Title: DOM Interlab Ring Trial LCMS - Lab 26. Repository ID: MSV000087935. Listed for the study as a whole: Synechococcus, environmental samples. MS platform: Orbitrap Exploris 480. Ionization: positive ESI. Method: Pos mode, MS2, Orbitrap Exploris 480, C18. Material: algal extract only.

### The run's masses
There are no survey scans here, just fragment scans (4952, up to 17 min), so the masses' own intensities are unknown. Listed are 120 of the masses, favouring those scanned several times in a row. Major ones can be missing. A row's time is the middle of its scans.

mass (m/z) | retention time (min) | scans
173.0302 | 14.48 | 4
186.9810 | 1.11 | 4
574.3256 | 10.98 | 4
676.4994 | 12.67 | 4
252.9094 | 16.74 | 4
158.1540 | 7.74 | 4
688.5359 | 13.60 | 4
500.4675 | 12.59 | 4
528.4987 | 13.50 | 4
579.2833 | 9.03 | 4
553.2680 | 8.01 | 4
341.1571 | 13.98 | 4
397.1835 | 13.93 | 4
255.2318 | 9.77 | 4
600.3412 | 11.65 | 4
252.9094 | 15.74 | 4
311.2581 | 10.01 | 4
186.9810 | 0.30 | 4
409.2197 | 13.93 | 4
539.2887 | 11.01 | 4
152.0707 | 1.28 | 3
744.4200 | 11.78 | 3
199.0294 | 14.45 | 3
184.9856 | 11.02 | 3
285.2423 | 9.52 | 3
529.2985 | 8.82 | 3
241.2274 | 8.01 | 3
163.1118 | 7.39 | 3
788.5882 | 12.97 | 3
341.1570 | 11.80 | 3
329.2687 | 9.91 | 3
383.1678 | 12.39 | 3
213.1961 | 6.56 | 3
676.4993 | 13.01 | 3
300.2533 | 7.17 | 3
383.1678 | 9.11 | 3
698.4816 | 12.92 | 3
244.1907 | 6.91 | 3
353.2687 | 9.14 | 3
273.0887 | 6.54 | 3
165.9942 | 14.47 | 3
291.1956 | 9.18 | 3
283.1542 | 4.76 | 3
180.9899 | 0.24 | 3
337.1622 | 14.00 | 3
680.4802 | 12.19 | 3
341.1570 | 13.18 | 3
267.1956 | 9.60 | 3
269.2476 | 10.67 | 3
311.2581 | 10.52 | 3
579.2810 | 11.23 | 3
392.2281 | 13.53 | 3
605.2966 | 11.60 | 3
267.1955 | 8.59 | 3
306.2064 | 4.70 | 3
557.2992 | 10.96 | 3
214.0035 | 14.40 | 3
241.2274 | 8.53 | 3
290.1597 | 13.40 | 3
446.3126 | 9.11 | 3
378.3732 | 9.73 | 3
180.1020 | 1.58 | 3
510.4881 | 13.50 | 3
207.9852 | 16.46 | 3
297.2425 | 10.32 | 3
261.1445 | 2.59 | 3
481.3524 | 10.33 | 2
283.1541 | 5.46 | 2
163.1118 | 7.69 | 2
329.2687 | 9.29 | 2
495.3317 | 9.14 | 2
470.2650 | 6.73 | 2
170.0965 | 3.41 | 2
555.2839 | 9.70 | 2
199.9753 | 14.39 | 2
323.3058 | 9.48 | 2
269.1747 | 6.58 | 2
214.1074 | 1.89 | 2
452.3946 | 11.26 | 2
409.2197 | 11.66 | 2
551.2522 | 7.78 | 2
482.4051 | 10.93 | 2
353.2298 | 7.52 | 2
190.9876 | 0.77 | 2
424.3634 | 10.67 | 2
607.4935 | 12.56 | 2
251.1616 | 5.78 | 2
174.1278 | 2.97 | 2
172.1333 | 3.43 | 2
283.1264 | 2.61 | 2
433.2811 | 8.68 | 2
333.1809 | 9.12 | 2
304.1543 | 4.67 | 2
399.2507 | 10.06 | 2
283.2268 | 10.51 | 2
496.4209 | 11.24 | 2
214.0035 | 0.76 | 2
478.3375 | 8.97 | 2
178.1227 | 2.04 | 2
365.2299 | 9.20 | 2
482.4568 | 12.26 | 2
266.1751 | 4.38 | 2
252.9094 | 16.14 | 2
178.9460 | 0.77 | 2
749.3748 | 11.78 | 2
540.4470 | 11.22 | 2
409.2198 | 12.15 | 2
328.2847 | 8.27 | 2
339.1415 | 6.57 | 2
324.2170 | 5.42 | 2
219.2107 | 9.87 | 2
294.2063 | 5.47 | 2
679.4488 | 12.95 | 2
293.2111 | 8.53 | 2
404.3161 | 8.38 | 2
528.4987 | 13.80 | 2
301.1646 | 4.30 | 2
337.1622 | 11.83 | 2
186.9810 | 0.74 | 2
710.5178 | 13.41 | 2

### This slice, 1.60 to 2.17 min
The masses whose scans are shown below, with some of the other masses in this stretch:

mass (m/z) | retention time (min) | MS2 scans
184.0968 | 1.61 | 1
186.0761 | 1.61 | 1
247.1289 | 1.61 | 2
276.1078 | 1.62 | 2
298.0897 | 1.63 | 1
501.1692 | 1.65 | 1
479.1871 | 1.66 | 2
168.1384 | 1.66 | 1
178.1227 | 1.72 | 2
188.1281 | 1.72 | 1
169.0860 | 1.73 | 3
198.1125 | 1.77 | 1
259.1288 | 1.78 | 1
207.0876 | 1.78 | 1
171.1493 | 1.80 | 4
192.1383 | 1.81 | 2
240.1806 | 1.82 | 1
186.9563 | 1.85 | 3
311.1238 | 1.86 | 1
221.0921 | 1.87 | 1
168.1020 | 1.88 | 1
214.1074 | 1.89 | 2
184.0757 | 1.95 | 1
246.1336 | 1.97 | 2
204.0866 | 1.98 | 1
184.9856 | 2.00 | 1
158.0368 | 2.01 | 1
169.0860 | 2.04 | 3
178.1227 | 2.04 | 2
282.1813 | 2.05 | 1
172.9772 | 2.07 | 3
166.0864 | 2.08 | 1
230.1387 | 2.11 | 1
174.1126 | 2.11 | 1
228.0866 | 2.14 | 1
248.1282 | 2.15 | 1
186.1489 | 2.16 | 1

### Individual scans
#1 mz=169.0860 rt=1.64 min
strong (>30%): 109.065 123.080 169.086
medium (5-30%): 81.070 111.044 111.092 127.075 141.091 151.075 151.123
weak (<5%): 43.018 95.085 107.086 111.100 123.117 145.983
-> Ion C9H13O3+, likely [M+H]+ of C9H12O3; structure open. Confidence 0.82.
Ranked candidates for C9H12O3 [M+H]+: 3-methyl-2-(3-oxobutyl)-2H-furan-5-one, CC(=O)CCC1OC(=O)C=C1C, p=0.27; 3,5-dimethyl-5-(2-oxopropyl)furan-2-one, CC(=O)CC1(C)C=C(C)C(=O)O1, p=0.14; CC(=O)CCC1=C(C)COC1=O (in silico), p=0.05; other, p=0.54

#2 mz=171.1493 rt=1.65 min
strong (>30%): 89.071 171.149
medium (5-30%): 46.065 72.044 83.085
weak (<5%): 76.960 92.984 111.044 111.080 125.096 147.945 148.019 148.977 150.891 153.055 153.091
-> Ion C9H19N2O+, likely [M+H]+ of C9H18N2O; structure open. Confidence 0.98.
Ranked candidates for C9H18N2O [M+H]+: 3-Cyclohexyl-1,1-dimethylurea, CN(C)C(=O)NC1CCCCC1, p=0.45; other, p=0.55

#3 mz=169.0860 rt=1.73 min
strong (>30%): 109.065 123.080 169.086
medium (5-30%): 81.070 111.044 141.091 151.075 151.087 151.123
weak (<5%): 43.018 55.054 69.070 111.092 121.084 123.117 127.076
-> Ion C9H13O3+, likely [M+H]+ of C9H12O3; structure open. Confidence 0.81.
Ranked candidates for C9H12O3 [M+H]+: 3-methyl-2-(3-oxobutyl)-2H-furan-5-one, CC(=O)CCC1OC(=O)C=C1C, p=0.27; 3,5-dimethyl-5-(2-oxopropyl)furan-2-one, CC(=O)CC1(C)C=C(C)C(=O)O1, p=0.14; CC(=O)CCC1=C(C)COC1=O (in silico), p=0.05; other, p=0.54

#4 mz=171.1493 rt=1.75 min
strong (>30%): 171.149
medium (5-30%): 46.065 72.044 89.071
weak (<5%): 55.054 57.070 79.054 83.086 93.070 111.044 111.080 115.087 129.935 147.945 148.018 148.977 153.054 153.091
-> Ion C9H19N2O+, likely [M+H]+ of C9H18N2O; structure open. Confidence 0.98.
Ranked candidates for C9H18N2O [M+H]+: 3-Cyclohexyl-1,1-dimethylurea, CN(C)C(=O)NC1CCCCC1, p=0.44; other, p=0.56

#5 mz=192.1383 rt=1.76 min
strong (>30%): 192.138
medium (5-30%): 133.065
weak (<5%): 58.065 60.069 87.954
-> Ion C12H18NO+, likely [M+H]+ of C12H17NO; structure open. Confidence 0.94.

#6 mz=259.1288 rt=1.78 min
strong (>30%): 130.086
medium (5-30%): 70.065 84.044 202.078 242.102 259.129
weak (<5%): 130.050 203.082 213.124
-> Ion C11H19N2O5+, likely [M+H]+ of C11H18N2O5; structure open. Confidence 0.99. Class: Carboxylic acids and derivatives.
Ranked candidates for C11H18N2O5 [M+H]+: COC(=O)C1CCCN1C(=O)CCC(N)C(=O)O (in silico), p=0.14; other, p=0.86

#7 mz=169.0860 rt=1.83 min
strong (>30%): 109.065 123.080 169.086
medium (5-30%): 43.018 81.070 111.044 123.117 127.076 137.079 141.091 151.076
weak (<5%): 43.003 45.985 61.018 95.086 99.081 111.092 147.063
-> Ion C9H13O3+, likely [M+H]+ of C9H12O3; structure open. Confidence 0.82.
Ranked candidates for C9H12O3 [M+H]+: 3-methyl-2-(3-oxobutyl)-2H-furan-5-one, CC(=O)CCC1OC(=O)C=C1C, p=0.27; 3,5-dimethyl-5-(2-oxopropyl)furan-2-one, CC(=O)CC1(C)C=C(C)C(=O)O1, p=0.14; CC(=O)CCC1=C(C)COC1=O (in silico), p=0.05; other, p=0.54

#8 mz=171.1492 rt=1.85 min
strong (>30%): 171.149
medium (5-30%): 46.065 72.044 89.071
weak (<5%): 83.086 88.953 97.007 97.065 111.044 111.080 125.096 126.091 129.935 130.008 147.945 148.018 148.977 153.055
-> Ion C9H19N2O+, likely [M+H]+ of C9H18N2O; structure open. Confidence 0.97.
Ranked candidates for C9H18N2O [M+H]+: 3-Cyclohexyl-1,1-dimethylurea, CN(C)C(=O)NC1CCCCC1, p=0.44; other, p=0.56

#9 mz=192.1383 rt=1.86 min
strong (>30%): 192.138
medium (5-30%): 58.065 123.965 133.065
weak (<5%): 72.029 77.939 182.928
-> Ion C12H18NO+, likely [M+H]+ of C12H17NO; structure open. Confidence 0.95.

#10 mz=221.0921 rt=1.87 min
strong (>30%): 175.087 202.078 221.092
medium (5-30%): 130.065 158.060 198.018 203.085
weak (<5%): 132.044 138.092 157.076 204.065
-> Ion C11H13N2O3+, likely [M+H]+ of C11H12N2O3; structure open. Confidence 0.94.
Ranked candidates for C11H12N2O3 [M+H]+: Oxindolylalanine, NC(CC1C(=O)Nc2ccccc21)C(=O)O, p=0.20; other, p=0.80

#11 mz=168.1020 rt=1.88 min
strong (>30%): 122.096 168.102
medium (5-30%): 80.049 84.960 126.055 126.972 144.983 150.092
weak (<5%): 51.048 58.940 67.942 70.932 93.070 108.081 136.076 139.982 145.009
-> Ion formula C9H14NO2+; adduct and structure open. May be an in-source fragment. Confidence 0.99.

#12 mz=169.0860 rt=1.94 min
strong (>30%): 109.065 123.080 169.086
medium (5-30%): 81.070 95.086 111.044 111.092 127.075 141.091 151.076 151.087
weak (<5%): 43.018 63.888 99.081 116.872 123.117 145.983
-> Ion C9H13O3+, likely [M+H]+ of C9H12O3; structure open. Confidence 0.82.
Ranked candidates for C9H12O3 [M+H]+: 3-methyl-2-(3-oxobutyl)-2H-furan-5-one, CC(=O)CCC1OC(=O)C=C1C, p=0.27; 3,5-dimethyl-5-(2-oxopropyl)furan-2-one, CC(=O)CC1(C)C=C(C)C(=O)O1, p=0.14; CC(=O)CCC1=C(C)COC1=O (in silico), p=0.05; other, p=0.54

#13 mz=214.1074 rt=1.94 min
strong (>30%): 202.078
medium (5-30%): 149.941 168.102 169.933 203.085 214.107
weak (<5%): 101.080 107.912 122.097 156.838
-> Losses from the precursor: CH2O2 to 168.102. Ion formula C10H16NO4+; adduct and structure open. A better scan would help confirm this. Some main peaks are unassigned, so the spectrum may be mixed.

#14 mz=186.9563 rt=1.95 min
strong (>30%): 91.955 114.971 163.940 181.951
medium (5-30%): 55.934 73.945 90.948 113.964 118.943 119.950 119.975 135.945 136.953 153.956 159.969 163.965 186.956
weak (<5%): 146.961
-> Reads as inorganic or metal-containing ion. Confidence 0.80.

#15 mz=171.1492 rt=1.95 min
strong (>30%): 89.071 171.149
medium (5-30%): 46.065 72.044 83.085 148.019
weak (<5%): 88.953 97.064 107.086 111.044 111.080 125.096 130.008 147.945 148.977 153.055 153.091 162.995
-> Ion C9H19N2O+, likely [M+H]+ of C9H18N2O; structure open. Confidence 0.99.
Ranked candidates for C9H18N2O [M+H]+: 3-Cyclohexyl-1,1-dimethylurea, CN(C)C(=O)NC1CCCCC1, p=0.45; other, p=0.55

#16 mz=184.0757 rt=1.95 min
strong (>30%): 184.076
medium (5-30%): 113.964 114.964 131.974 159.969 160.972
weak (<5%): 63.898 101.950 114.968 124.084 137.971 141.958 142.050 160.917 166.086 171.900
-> Reads as inorganic or metal-containing ion. Confidence 0.80.

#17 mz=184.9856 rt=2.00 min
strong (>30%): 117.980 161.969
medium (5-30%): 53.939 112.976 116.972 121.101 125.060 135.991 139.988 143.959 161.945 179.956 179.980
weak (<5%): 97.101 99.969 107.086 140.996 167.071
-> Reads as inorganic or metal-containing ion. Confidence 0.80.

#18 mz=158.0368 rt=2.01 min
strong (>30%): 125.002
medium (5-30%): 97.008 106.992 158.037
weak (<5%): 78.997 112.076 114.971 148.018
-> Candidate ion formulas, none certain: C7H9ClNO+, score 0.10. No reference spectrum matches.

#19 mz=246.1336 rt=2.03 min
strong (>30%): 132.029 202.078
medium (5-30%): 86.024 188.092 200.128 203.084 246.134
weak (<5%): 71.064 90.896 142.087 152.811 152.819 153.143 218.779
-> Losses from the precursor: CH2O2 to 200.128. By mass alone: 86.024 C3H4NO2+. Formula: undetermined. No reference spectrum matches.

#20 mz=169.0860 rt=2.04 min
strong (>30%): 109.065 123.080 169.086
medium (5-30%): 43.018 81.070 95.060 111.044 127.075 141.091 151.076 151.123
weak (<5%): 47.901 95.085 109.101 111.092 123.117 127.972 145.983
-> Ion C9H13O3+, likely [M+H]+ of C9H12O3; structure open. Confidence 0.81.
Ranked candidates for C9H12O3 [M+H]+: 3-methyl-2-(3-oxobutyl)-2H-furan-5-one, CC(=O)CCC1OC(=O)C=C1C, p=0.27; 3,5-dimethyl-5-(2-oxopropyl)furan-2-one, CC(=O)CC1(C)C=C(C)C(=O)O1, p=0.14; CC(=O)CCC1=C(C)COC1=O (in silico), p=0.05; other, p=0.54

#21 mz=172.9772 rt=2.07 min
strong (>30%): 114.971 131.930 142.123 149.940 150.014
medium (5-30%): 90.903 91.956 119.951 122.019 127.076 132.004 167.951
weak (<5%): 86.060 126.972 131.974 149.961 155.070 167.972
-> Reads as inorganic or metal-containing ion. Confidence 0.80.

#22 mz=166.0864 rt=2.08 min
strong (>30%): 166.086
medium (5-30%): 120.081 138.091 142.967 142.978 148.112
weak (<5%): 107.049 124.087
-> Losses from the precursor: CO to 138.091, CH2O2 to 120.081. Ion formula C9H12NO2+; adduct and structure open.

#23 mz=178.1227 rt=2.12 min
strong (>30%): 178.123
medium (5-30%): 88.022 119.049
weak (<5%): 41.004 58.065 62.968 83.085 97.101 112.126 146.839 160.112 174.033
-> Losses from the precursor: H2O to 160.112, C3H9N to 119.049. Ion formula C11H16NO+; adduct and structure open. Confidence 0.97.

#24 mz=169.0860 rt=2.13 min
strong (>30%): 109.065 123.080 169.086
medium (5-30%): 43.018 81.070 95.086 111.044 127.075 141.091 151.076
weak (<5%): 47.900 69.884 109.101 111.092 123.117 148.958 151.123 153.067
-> Ion C9H13O3+, likely [M+H]+ of C9H12O3; structure open. Confidence 0.82.
Ranked candidates for C9H12O3 [M+H]+: 3-methyl-2-(3-oxobutyl)-2H-furan-5-one, CC(=O)CCC1OC(=O)C=C1C, p=0.27; 3,5-dimethyl-5-(2-oxopropyl)furan-2-one, CC(=O)CC1(C)C=C(C)C(=O)O1, p=0.14; CC(=O)CCC1=C(C)COC1=O (in silico), p=0.05; other, p=0.54

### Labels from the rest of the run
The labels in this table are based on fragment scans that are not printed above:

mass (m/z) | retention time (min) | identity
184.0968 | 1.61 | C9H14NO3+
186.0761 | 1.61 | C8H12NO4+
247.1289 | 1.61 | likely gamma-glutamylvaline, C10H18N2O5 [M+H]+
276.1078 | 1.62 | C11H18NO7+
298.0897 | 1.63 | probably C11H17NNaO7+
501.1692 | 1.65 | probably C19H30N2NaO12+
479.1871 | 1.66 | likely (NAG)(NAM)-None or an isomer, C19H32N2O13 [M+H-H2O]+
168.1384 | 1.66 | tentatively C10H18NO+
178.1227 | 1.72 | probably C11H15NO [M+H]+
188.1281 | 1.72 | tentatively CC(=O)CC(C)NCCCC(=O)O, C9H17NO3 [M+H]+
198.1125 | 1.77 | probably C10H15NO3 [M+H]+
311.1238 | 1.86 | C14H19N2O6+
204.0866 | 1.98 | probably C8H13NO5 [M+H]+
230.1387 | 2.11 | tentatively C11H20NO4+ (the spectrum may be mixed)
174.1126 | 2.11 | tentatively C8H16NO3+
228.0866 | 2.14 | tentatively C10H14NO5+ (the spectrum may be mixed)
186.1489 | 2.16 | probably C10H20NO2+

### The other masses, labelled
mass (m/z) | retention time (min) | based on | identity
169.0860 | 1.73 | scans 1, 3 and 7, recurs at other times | probably C9H12O3 [M+H]+ (perhaps background, or a peak's tail)
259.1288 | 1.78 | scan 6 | probably C11H18N2O5 [M+H]+
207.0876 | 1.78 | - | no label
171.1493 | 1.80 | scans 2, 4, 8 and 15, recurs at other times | probably C9H18N2O [M+H]+ (perhaps background, or a peak's tail)
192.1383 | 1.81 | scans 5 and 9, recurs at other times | probably C12H17NO [M+H]+ (perhaps background, or a peak's tail)
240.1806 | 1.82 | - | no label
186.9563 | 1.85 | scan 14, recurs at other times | probably an inorganic or metal-containing ion (perhaps background, or a peak's tail)
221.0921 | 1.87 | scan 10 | probably C11H12N2O3 [M+H]+
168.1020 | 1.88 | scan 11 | C9H14NO2+
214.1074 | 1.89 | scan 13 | probably C10H16NO4+ (the spectrum may be mixed)
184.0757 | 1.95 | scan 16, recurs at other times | probably an inorganic or metal-containing ion (perhaps background, or a peak's tail)
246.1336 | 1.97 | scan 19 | no label
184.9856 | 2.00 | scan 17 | probably an inorganic or metal-containing ion
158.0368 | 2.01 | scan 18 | no label
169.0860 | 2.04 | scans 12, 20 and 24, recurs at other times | probably C9H12O3 [M+H]+ (perhaps background, or a peak's tail)
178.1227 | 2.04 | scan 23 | C11H16NO+
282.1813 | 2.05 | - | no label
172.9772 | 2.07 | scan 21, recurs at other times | probably an inorganic or metal-containing ion (perhaps background, or a peak's tail)
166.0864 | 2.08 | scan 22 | probably C9H12NO2+
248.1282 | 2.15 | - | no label